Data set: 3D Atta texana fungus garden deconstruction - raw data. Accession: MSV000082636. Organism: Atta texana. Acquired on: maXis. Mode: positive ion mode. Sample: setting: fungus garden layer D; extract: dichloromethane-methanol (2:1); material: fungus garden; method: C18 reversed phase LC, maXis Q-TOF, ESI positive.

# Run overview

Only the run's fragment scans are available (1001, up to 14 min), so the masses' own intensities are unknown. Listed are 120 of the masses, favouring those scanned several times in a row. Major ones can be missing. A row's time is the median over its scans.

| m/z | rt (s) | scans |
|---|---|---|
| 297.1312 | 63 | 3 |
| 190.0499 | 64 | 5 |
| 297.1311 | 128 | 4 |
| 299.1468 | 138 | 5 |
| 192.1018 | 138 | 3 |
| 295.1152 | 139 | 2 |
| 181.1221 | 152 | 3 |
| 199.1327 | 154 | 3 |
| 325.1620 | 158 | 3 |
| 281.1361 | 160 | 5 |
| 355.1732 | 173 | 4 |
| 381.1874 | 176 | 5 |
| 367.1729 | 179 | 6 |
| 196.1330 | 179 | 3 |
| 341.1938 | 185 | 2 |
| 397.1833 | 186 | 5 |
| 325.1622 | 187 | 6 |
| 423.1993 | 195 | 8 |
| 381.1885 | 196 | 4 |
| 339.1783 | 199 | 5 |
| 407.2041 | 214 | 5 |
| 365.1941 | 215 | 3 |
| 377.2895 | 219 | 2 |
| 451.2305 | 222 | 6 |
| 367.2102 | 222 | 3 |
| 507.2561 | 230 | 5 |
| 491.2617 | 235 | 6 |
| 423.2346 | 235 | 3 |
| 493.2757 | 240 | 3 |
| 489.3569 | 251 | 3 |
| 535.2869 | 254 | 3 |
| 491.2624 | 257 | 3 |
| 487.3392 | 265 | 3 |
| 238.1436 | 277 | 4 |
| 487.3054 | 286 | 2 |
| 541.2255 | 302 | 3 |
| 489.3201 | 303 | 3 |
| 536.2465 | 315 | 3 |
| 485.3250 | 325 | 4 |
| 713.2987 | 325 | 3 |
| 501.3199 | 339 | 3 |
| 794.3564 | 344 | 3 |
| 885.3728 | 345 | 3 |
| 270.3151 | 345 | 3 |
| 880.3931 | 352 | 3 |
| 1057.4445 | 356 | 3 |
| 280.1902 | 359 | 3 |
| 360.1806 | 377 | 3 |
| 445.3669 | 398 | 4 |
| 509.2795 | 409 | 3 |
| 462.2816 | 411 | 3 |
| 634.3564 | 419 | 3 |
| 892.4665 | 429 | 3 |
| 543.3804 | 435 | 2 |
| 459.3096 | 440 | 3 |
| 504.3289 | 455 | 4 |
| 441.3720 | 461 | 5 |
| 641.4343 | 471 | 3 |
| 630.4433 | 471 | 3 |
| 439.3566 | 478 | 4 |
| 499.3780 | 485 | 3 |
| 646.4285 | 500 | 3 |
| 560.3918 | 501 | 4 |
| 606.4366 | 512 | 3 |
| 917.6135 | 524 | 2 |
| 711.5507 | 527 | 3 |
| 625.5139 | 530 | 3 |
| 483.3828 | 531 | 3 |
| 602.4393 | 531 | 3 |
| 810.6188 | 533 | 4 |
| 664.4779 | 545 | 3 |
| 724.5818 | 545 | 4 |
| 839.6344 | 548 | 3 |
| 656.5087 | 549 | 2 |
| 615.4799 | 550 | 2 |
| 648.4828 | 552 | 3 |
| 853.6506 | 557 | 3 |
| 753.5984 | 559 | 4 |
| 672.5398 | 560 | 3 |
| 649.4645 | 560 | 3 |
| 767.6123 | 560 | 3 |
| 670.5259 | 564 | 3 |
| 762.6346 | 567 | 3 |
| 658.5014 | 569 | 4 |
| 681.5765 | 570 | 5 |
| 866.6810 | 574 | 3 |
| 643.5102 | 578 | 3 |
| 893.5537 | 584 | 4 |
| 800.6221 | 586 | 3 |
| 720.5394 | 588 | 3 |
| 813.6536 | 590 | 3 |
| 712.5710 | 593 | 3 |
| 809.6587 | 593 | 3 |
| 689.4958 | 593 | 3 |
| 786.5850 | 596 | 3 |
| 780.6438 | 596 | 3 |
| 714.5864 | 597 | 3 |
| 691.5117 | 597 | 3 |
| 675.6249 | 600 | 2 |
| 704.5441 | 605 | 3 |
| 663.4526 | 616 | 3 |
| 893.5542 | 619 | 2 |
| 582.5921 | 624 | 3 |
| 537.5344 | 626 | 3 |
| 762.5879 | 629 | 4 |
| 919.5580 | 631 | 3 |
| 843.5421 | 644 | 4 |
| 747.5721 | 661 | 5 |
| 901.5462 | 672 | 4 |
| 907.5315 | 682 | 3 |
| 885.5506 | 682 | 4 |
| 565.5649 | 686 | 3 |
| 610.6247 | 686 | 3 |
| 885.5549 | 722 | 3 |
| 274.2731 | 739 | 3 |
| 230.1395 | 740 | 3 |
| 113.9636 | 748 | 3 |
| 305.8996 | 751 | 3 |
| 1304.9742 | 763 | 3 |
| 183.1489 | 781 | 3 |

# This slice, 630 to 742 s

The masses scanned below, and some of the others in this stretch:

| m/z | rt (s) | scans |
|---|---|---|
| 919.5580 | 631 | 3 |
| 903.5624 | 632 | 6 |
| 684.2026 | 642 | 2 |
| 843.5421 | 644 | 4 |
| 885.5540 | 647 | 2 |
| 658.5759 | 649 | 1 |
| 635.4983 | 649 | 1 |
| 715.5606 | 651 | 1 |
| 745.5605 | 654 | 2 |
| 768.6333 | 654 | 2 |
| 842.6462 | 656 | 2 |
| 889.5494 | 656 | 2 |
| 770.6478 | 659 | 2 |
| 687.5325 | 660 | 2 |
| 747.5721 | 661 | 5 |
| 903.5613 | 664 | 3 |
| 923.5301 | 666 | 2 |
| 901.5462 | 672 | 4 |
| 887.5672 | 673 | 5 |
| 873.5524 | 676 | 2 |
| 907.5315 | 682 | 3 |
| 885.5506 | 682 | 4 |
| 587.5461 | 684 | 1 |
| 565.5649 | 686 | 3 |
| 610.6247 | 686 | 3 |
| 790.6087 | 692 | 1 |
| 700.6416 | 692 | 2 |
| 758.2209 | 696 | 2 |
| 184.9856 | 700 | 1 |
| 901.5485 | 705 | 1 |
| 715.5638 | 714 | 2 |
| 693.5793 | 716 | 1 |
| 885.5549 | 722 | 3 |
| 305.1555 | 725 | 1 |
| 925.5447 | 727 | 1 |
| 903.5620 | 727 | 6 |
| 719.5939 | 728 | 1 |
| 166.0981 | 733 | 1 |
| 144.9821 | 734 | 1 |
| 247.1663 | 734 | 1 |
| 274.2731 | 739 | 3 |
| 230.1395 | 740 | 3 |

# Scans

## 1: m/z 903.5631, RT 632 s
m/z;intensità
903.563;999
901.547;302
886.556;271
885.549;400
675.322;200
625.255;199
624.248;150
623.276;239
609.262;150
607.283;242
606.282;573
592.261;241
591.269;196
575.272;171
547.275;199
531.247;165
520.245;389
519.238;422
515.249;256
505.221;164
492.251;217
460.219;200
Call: Ion C55H75N4O7+, likely [M+H]+ of C55H74N4O7; structure open. A better scan would help confirm this.
Peak assignments:
- 903.563 = precursor
- 886.556 = C55H74N4O6+•
- 885.549 = C55H73N4O6+
- 623.276 = C37H39N2O7+
- 609.262 = C36H37N2O7+
- 606.282 = C38H40NO6+
- 591.269 = C36H37N3O5+•
- 575.272 = C33H39N2O7+
- 531.247 = C31H35N2O6+
- 515.249 = C26H35N4O7+

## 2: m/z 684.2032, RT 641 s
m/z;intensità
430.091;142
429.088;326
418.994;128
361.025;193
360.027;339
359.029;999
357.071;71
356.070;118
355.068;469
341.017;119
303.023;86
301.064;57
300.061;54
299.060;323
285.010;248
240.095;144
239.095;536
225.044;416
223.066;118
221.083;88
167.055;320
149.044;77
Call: Likely siloxane background ion.

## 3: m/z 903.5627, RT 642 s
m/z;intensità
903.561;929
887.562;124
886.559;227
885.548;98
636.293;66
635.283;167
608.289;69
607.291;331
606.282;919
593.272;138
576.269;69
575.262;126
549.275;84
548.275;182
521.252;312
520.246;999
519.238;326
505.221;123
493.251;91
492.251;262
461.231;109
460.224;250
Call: Ion C55H75N4O7+, likely [M+H]+ of C55H74N4O7; structure open. A better scan would help confirm this.
Peak assignments:
- 903.561 = precursor
- 886.559 = C55H74N4O6+•
- 885.548 = C55H73N4O6+
- 636.293 = C39H42NO7+
- 635.283 = C37H39N4O6+
- 607.291 = C36H39N4O5+
- 606.282 = C38H40NO6+
- 576.269 = C32H38N3O7+
- 549.275 = C35H37N2O4+
- 548.275 = C31H38N3O6+
- 460.224 = C27H30N3O4+

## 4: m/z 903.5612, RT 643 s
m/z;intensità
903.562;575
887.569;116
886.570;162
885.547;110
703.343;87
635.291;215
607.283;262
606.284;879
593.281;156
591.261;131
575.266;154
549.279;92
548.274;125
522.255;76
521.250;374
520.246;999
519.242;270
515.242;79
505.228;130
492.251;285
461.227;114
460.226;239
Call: Ion C55H75N4O7+, likely [M+H]+ of C55H74N4O7; structure open. A better scan would help confirm this.
Peak assignments:
- 903.562 = precursor
- 885.547 = C55H73N4O6+
- 607.283 = C37H39N2O6+
- 606.284 = C38H40NO6+
- 591.261 = C35H35N4O5+
- 575.266 = C35H35N4O4+
- 548.274 = C31H38N3O6+
- 519.242 = C34H33NO4+•
- 460.226 = C32H30NO2+

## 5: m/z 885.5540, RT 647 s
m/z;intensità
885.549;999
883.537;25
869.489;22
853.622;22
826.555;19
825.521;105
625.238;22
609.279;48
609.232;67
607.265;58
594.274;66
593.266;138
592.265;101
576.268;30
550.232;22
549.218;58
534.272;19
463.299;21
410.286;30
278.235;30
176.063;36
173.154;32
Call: Ion C55H73N4O6+, likely [M+H]+ of C55H72N4O6; structure open. Class: Tetrapyrroles and derivatives. A better scan would help confirm this.
Peak assignments:
- 885.549 = precursor
- 826.555 = C54H72N3O4+
- 825.521 = C54H69N2O5+
- 607.265 = C36H37N3O6+•
- 593.266 = C36H37N2O6+
- 592.265 = C35H36N4O5+•
- 550.232 = C33H32N3O5+
- 534.272 = C31H38N2O6+•
- 463.299 = C34H39O+
- 410.286 = C21H38N4O4+•
- 278.235 = C17H30N2O+•
- 173.154 = C10H21O2+
Chance of each structure for C55H72N4O6 [M+H]+:
- Pheophytin-b, C=Cc1c(C)c2cc3nc(c4c5[nH]c(cc6nc(cc1[nH]2)C(C=O)=C6CC)c(C)c5C(=O)C4C(=O)OC)C(CCC(=O)OCC=C(C)CCCC(C)CCCC(C)CCCC(C)C)C3C, p=0.16
- C=CC1=C(C)c2cc3[nH]c(c4c5nc(cc6[nH]c(cc1n2)c(C=O)c6CC)C(C)=C5C(=O)C4C(=O)OC)C(CCC(=O)OCC=C(C)CCCC(C)CCCC(C)CCCC(C)C)C3C, p=0.08
- CCC1=C(C)c2cc3[nH]c(cc4nc(c5c6[nH]c(cc1n2)c(C)c6C(O)=C5C(=O)OC)C(CCC(=O)OCC=C(C)CCCC(C)CCCC(C)CCCC(C)C)=C4C)c(C)c3C(C)=O, p=0.03
- CCC1=C(C)c2cc3[nH]c(cc4nc(c5c6[nH]c(cc1n2)c(C)c6C(=O)C=5C(=O)OC)C(CCC(=O)OCC=C(C)CCCC(C)CCCC(C)CCCC(C)C)=C4C)c(C)c3=C(C)O, p=0.03
- C=CC1=C(CO)c2cc3[nH]c(cc4nc(c5c6[nH]c(cc1n2)c(C)c6C(O)=C5C(=O)OC)C(CCC(=O)OCC=C(C)CCCC(C)CCCC(C)CCCC(C)C)C4C)c(C)c3C=C, p=0.03
- not listed, p=0.67

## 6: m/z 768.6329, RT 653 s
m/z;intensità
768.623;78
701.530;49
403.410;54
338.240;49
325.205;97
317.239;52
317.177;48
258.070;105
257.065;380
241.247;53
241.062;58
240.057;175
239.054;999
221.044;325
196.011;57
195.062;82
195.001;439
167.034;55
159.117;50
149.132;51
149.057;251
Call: Fragments with one fitting formula: 159.117 C12H15+, 149.132 C11H17+. No formula scored well. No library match.

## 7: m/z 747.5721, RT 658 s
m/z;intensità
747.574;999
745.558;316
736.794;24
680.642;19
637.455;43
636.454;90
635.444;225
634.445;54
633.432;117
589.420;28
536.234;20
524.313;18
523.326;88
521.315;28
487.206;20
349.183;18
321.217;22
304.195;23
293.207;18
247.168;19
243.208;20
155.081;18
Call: Tentative formulas, best first: C40H79N2O10+, score 0.13. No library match.

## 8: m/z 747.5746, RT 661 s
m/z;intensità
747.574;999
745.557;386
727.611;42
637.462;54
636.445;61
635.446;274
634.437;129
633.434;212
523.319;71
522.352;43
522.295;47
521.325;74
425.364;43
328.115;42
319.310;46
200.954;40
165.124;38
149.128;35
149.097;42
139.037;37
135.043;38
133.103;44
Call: Fragments with one fitting formula: 149.128 C6H17N2O2+, 149.097 C10H13O+. No formula scored well. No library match.

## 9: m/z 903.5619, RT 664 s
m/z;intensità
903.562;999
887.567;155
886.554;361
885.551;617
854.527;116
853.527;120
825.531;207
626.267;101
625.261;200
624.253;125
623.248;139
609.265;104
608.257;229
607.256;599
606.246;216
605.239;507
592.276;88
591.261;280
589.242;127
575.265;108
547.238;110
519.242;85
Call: Ion C55H75N4O7+, likely [M+H]+ of C55H74N4O7; structure open.
Peak assignments:
- 903.562 = precursor
- 885.551 = C55H73N4O6+
- 853.527 = C54H69N4O5+
- 825.531 = C53H69N4O4+
- 623.248 = C35H35N4O7+
- 607.256 = C35H35N4O6+
- 606.246 = C37H36NO7+
- 605.239 = C35H33N4O6+
- 591.261 = C35H35N4O5+
- 589.242 = C35H33N4O5+
- 575.265 = C35H35N4O4+
- 519.242 = C34H33NO4+•
Chance of each structure for C55H74N4O7 [M+H]+:
- C=Cc1c(C)c2cc3nc(c4c5nc(cc6[nH]c(cc1[nH]2)c(C)c6CC)C(C)=C5C(=O)OC4(O)C(=O)OC)C(CCC(=O)OCC=C(C)CCCC(C)CCCC(C)CCCC(C)C)C3C, p=0.18
- C=Cc1c(C)c2cc3nc(c4c5[nH]c(cc6nc(cc1[nH]2)C(CO)=C6CC)c(C)c5C(=O)C4(O)C(=O)OC)C(CCC(=O)OCC=C(C)CCCC(C)CCCC(C)CCCC(C)C)C3C (in silico), p=0.03
- not listed, p=0.79

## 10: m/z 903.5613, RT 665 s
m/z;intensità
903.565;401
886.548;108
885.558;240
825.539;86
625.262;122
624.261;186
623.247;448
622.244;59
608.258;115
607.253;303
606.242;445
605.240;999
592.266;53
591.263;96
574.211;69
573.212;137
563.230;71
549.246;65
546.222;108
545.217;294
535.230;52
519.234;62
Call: Tentative composition C55H75N4O7+.
Peak assignments:
- 903.565 = precursor
- 825.539 = C51H73N2O7+
- 625.262 = C35H37N4O7+
- 623.247 = C35H35N4O7+
- 607.253 = C35H35N4O6+
- 605.240 = C35H33N4O6+
- 591.263 = C35H35N4O5+
- 573.212 = C36H31NO6+•
- 563.230 = C33H31N4O5+
- 545.217 = C33H29N4O4+
Chance of each structure for C55H74N4O7 [M+H]+:
- C=Cc1c(C)c2cc3nc(c4c5[nH]c(cc6nc(cc1[nH]2)C(C=O)=C6CC)c(C)c5C(=O)C4(O)C(=O)OC)C(CCC(=O)OCCC(C)CCCC(C)CCCC(C)CCCC(C)C)C3C (in silico), p=0.10
- not listed, p=0.90

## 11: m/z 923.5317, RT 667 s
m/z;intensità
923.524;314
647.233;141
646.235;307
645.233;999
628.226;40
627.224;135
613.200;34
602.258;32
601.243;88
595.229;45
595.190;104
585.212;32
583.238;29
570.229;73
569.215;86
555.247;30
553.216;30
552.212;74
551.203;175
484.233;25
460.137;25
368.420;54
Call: Tentative composition C55H72N4NaO7+. A better scan would help confirm this.

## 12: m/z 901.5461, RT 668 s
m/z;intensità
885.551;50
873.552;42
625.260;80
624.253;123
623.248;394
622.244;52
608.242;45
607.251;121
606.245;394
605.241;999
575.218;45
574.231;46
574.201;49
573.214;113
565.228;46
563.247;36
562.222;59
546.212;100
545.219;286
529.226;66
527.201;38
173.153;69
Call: Ion C55H73N4O7+, likely [M+H]+ of C55H72N4O7; structure open. Class: Tetrapyrroles and derivatives.
Peak assignments:
- 873.552 = C54H73N4O6+
- 623.248 = C35H35N4O7+
- 605.241 = C35H33N4O6+
- 575.218 = C35H31N2O6+
- 574.231 = C35H32N3O5+
- 573.214 = C34H29N4O5+
- 562.222 = C35H32NO6+
- 545.219 = C33H29N4O4+
- 173.153 = C10H21O2+
Chance of each structure for C55H72N4O7 [M+H]+:
- C=Cc1c(C)c2cc3nc(c4c5[nH]c(cc6nc(cc1[nH]2)C(C=O)=C6CC)c(C)c5C(=O)C4(O)C(=O)OC)C(CCC(=O)OCC=C(C)CCCC(C)CCCC(C)CCCC(C)C)C3C, p=0.34
- not listed, p=0.66

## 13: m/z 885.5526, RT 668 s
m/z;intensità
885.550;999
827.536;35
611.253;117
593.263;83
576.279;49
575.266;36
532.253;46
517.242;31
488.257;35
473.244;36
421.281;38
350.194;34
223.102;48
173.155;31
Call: Tentative composition C55H73N4O6+. A better scan would help confirm this.
Peak assignments:
- 885.550 = precursor
- 827.536 = C54H71N2O5+
- 593.263 = C36H37N2O6+
- 575.266 = C35H35N4O4+
- 517.242 = C29H33N4O5+
- 488.257 = C34H34NO2+
- 473.244 = C29H33N2O4+
- 421.281 = C22H37N4O4+
- 350.194 = C17H26N4O4+•
Chance of each structure for C55H72N4O6 [M+H]+:
- CC=C1c2cc3[nH]c4c(c3C)C(=O)C(C(=O)OC)=c4c3nc(cc4[nH]c(cc(n2)C1C)c(=C(C)O)c4C)C(C)C3CCC(=O)OCC=C(C)CCCC(C)CCCC(C)CCC=C(C)C, p=0.14
- CC=C1c2cc3[nH]c4c(c5nc(cc6[nH]c(cc(n2)C1C)c(C(C)=O)c6C)C(C)C5CCC(=O)OCC=C(C)CCCC(C)CCCC(C)CCC=C(C)C)C(C(=O)OC)=C(O)c4c3C, p=0.12
- CCC1c2cc3[nH]c4c(c3C)C(=O)C(C(=O)OC)=c4c3nc(cc4[nH]c(cc(n2)C1C)c(=C(C)O)c4C)C(C)C3CCC(=O)OCC=C(C)CCCC(C)CCC=C(C)CCC=C(C)C, p=0.11
- CCC1c2cc3[nH]c4c(c5nc(cc6[nH]c(cc(n2)C1C)c(C(C)=O)c6C)C(C)C5CCC(=O)OCC=C(C)CCCC(C)CCC=C(C)CCC=C(C)C)C(C(=O)OC)=C(O)c4c3C, p=0.04
- not listed, p=0.59

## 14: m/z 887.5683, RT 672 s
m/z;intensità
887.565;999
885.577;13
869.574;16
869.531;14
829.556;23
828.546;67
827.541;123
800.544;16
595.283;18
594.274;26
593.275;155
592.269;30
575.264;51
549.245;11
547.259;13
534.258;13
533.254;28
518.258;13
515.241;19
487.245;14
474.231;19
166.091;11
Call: Tentative composition C55H75N4O6+. Class: Tetrapyrroles and derivatives. A better scan would help confirm this.
Peak assignments:
- 887.565 = precursor
- 828.546 = C54H72N2O5+•
- 594.274 = C36H38N2O6+•
- 593.275 = C35H37N4O5+
- 592.269 = C37H38NO6+
- 575.264 = C35H35N4O4+
- 547.259 = C35H35N2O4+
- 533.254 = C33H33N4O3+
- 515.241 = C32H35O6+
- 474.231 = C32H30N2O2+•
Chance of each structure for C55H74N4O6 [M+H]+:
- Bacteriochlorophyll B, CC=C1c2cc3[nH]c4c(c3C)C(=O)C(C(=O)OC)c4c3nc(cc4[nH]c(cc(n2)C1C)c(C(C)=O)c4C)C(C)C3CCC(=O)OCC=C(C)CCCC(C)CCCC(C)CCCC(C)C, p=0.06
- C=Cc1c(C)c2cc3nc(c4c5[nH]c(cc6nc(cc1[nH]2)C(=CO)C6CC)c(C)c5C(=O)C4C(=O)OC)C(CCC(=O)OCC=C(C)CCCC(C)CCCC(C)CCCC(C)C)C3C, p=0.05
- C=Cc1c(=CO)c2cc3nc(c4c5nc(cc6[nH]c(cc1[nH]2)c(C)c6CC)=C(C)C5=C(O)C4C(=O)OC)C(CCC(=O)OCC=C(C)CCCC(C)CCCC(C)CCCC(C)C)C3C, p=0.04
- C=Cc1c(C)c2cc3nc(c4c5[nH]c(cc6nc(cc1[nH]2)C(CO)=C6CC)c(C)c5C(O)=C4C(=O)OC)C(CCC(=O)OCC=C(C)CCCC(C)CCCC(C)CCCC(C)C)C3C, p=0.04
- not listed, p=0.81

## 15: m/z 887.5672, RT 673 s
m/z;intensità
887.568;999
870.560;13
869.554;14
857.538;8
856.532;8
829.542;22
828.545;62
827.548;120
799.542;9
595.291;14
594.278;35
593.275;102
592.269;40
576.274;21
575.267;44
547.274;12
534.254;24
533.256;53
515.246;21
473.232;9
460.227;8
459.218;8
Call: Tentative composition C55H75N4O6+. Class: Tetrapyrroles and derivatives. A better scan would help confirm this.
Peak assignments:
- 887.568 = precursor
- 870.560 = C55H74N4O5+•
- 869.554 = C55H73N4O5+
- 828.545 = C54H72N2O5+•
- 827.548 = C53H71N4O4+
- 799.542 = C53H71N2O4+
- 595.291 = C35H39N4O5+
- 593.275 = C35H37N4O5+
- 592.269 = C37H38NO6+
- 576.274 = C37H38NO5+
- 575.267 = C35H35N4O4+
- 547.274 = C36H37NO4+•
- 533.256 = C33H33N4O3+
- 515.246 = C33H31N4O2+
- 460.227 = C32H30NO2+
Chance of each structure for C55H74N4O6 [M+H]+:
- Bacteriochlorophyll B, CC=C1c2cc3[nH]c4c(c3C)C(=O)C(C(=O)OC)c4c3nc(cc4[nH]c(cc(n2)C1C)c(C(C)=O)c4C)C(C)C3CCC(=O)OCC=C(C)CCCC(C)CCCC(C)CCCC(C)C, p=0.12
- C=Cc1c(C)c2cc3nc(c4c5[nH]c(cc6nc(cc1[nH]2)C(=O)C6(C)CC)c(C)c5C(=O)C4C(=O)OC)C(CCC(=O)OCC=C(C)CCCC(C)CCCC(C)CCCC(C)C)C3C, p=0.04
- not listed, p=0.84

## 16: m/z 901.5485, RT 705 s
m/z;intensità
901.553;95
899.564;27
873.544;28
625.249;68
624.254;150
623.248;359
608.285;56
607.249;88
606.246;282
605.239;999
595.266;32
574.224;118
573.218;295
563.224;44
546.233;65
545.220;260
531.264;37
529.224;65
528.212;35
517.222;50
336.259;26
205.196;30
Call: Ion C55H73N4O7+, likely [M+H]+ of C55H72N4O7; structure open. Class: Tetrapyrroles and derivatives.
Peak assignments:
- 901.553 = precursor
- 623.248 = C35H35N4O7+
- 606.246 = C37H36NO7+
- 605.239 = C35H33N4O6+
- 545.220 = C33H29N4O4+
Chance of each structure for C55H72N4O7 [M+H]+:
- C=Cc1c(C)c2cc3nc(c4c5[nH]c(cc6nc(cc1[nH]2)C(C=O)=C6CC)c(C)c5C(=O)C4(O)C(=O)OC)C(CCC(=O)OCC=C(C)CCCC(C)CCCC(C)CCCC(C)C)C3C, p=0.32
- not listed, p=0.68

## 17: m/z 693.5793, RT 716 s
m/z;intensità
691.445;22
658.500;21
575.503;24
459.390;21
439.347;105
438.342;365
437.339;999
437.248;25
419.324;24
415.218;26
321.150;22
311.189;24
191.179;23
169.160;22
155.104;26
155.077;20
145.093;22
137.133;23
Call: Tentative composition C46H77O4+. A better scan would help confirm this.
Peak assignments:
- 437.339 = C30H45O2+

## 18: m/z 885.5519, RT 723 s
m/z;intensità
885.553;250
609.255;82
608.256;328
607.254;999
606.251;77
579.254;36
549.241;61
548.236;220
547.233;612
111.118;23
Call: Ion C55H73N4O6+, likely [M+H]+ of C55H72N4O6; structure open. Class: Tetrapyrroles and derivatives.
Peak assignments:
- 885.553 = precursor
- 607.254 = C35H35N4O6+
- 547.233 = C33H31N4O4+

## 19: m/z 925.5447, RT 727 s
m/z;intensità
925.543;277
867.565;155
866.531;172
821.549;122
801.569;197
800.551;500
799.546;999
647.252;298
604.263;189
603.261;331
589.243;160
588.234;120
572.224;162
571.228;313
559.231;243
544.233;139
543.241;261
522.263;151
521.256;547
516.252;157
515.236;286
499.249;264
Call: Tentative composition C55H74N4NaO7+.
Peak assignments:
- 925.543 = precursor
- 821.549 = C52H73N2O6+
- 801.569 = C52H73N4O3+
- 800.551 = C54H71N3NaO+
- 604.263 = C34H37N4NaO5+•
- 603.261 = C36H35N4O5+
- 588.234 = C35H35NNaO6+
- 571.228 = C30H34N3NaO7+•
- 543.241 = C34H31N4O3+
- 515.236 = C37H32NaO+

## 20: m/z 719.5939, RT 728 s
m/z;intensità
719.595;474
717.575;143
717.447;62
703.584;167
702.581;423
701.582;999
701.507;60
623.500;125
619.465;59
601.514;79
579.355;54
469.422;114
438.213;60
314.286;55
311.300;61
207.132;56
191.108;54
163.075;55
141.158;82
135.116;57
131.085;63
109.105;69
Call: Ion C46H80NaO4+, likely [M+Na]+ of C46H80O4; structure open. A better scan would help confirm this.
Peak assignments:
- 719.595 = precursor
- 701.582 = C46H78NaO3+
- 601.514 = C37H70NaO4+
- 163.075 = C10H11O2+
- 135.116 = C10H15+
- 131.085 = C10H11+

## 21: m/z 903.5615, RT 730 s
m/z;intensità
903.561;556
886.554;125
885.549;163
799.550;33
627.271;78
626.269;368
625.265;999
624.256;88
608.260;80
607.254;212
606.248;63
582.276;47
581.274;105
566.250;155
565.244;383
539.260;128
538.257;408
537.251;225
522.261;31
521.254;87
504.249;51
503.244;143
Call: Tentative composition C55H75N4O7+. The call may need more than this one scan.
Peak assignments:
- 903.561 = precursor
- 885.549 = C55H73N4O6+
- 625.265 = C35H37N4O7+
- 607.254 = C35H35N4O6+
- 606.248 = C37H36NO7+
- 581.274 = C34H37N4O5+
- 565.244 = C33H33N4O5+
- 537.251 = C32H33N4O4+
Chance of each structure for C55H74N4O7 [M+H]+:
- C=Cc1c(C)c2cc3nc(c4c5nc(cc6[nH]c(cc1[nH]2)c(C)c6CC)C(C)=C5C(=O)OC4(O)C(=O)OC)C(CCC(=O)OCC=C(C)CCCC(C)CCCC(C)CCCC(C)C)C3C, p=0.11
- not listed, p=0.89

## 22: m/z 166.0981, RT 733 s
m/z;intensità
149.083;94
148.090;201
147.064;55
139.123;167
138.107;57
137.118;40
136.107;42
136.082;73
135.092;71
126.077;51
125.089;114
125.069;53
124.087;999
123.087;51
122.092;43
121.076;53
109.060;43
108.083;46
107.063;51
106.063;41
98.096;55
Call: Tentative composition C8H12N3O+. A better scan would help confirm this.
Peak assignments:
- 124.087 = C6H10N3+
- 121.076 = C7H9N2+
- 98.096 = C6H12N+

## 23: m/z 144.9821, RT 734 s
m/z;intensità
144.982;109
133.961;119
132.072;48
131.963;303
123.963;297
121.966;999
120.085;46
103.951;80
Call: Likely inorganic or metal-containing ion.

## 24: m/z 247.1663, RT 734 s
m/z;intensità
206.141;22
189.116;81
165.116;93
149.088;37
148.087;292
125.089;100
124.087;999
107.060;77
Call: Ion formula C12H19N6+; adduct and structure open. This ion alone may not settle the call.
Peak assignments:
- 148.087 = C8H10N3+
- 124.087 = C6H10N3+
- 107.060 = C6H7N2+

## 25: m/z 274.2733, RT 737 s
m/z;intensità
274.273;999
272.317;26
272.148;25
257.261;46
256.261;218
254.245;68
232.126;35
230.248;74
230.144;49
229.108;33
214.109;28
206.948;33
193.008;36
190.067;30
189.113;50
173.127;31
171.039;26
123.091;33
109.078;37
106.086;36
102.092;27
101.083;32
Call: Tentative composition C16H36NO2+.

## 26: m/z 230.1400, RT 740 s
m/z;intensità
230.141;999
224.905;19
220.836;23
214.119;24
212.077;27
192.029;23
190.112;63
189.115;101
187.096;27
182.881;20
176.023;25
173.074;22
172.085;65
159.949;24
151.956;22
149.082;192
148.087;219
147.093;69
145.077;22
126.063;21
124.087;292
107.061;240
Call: Ion formula C12H16N5+; adduct and structure open. A better scan would help confirm this.
Peak assignments:
- 230.141 = precursor
- 149.082 = C7H9N4+
- 148.087 = C8H10N3+
- 145.077 = C9H9N2+
- 124.087 = C6H10N3+
- 107.061 = C6H7N2+

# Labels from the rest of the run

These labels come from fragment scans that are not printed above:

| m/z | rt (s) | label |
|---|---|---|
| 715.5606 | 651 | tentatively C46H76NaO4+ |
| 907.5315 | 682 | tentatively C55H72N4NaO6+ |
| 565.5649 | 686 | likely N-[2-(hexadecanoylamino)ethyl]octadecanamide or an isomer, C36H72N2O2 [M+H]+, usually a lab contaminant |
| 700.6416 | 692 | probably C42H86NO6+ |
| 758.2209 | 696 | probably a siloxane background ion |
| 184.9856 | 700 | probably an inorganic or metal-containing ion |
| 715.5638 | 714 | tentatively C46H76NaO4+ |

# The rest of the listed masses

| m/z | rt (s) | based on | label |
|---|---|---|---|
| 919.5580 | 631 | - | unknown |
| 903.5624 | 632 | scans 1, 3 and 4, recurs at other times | probably C55H74N4O7 [M+H]+ (perhaps background, or a peak's tail) |
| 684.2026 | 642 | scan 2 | probably a siloxane background ion |
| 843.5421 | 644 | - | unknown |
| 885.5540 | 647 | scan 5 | probably C55H72N4O6 [M+H]+ |
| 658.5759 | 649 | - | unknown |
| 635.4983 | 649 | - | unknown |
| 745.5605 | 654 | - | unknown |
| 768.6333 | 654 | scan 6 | unknown |
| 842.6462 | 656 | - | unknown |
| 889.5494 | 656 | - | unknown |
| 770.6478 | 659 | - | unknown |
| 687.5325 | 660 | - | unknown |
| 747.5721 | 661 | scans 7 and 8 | unknown |
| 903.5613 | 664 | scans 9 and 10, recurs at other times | probably C55H74N4O7 [M+H]+ (perhaps background, or a peak's tail) |
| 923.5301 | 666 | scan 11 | tentatively C55H72N4NaO7+ |
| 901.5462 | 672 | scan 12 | probably C55H72N4O7 [M+H]+ |
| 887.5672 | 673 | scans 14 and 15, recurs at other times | tentatively C55H75N4O6+ (perhaps background, or a peak's tail) |
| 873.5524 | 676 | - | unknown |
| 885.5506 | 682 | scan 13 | tentatively C55H73N4O6+ |
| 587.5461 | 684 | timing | probably [M+Na]+ of the molecule that gives 565.5649 (likely N-[2-(hexadecanoylamino)ethyl]octadecanamide or an isomer), usually a lab contaminant |
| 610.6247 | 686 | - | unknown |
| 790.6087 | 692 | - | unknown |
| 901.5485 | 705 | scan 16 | probably C55H72N4O7 [M+H]+ |
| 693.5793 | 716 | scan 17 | tentatively C46H77O4+ |
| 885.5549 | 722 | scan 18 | probably C55H72N4O6 [M+H]+ |
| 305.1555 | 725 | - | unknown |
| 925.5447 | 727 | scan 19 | tentatively C55H74N4NaO7+ |
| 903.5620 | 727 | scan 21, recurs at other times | tentatively C55H75N4O7+ (perhaps background, or a peak's tail) |
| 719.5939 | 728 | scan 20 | probably C46H80O4 [M+Na]+ |
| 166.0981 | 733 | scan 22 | tentatively C8H12N3O+ |
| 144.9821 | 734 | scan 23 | probably an inorganic or metal-containing ion |
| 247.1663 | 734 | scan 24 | probably C12H19N6+ |
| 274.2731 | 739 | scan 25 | tentatively C16H36NO2+ |
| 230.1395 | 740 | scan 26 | probably C12H16N5+ |

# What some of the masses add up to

- At 686 s, 2 masses probably come from one molecule, likely N-[2-(hexadecanoylamino)ethyl]octadecanamide or an isomer (C36H72N2O2), usually a lab contaminant: 565.5649 [M+H]+ and 587.5461 [M+Na]+.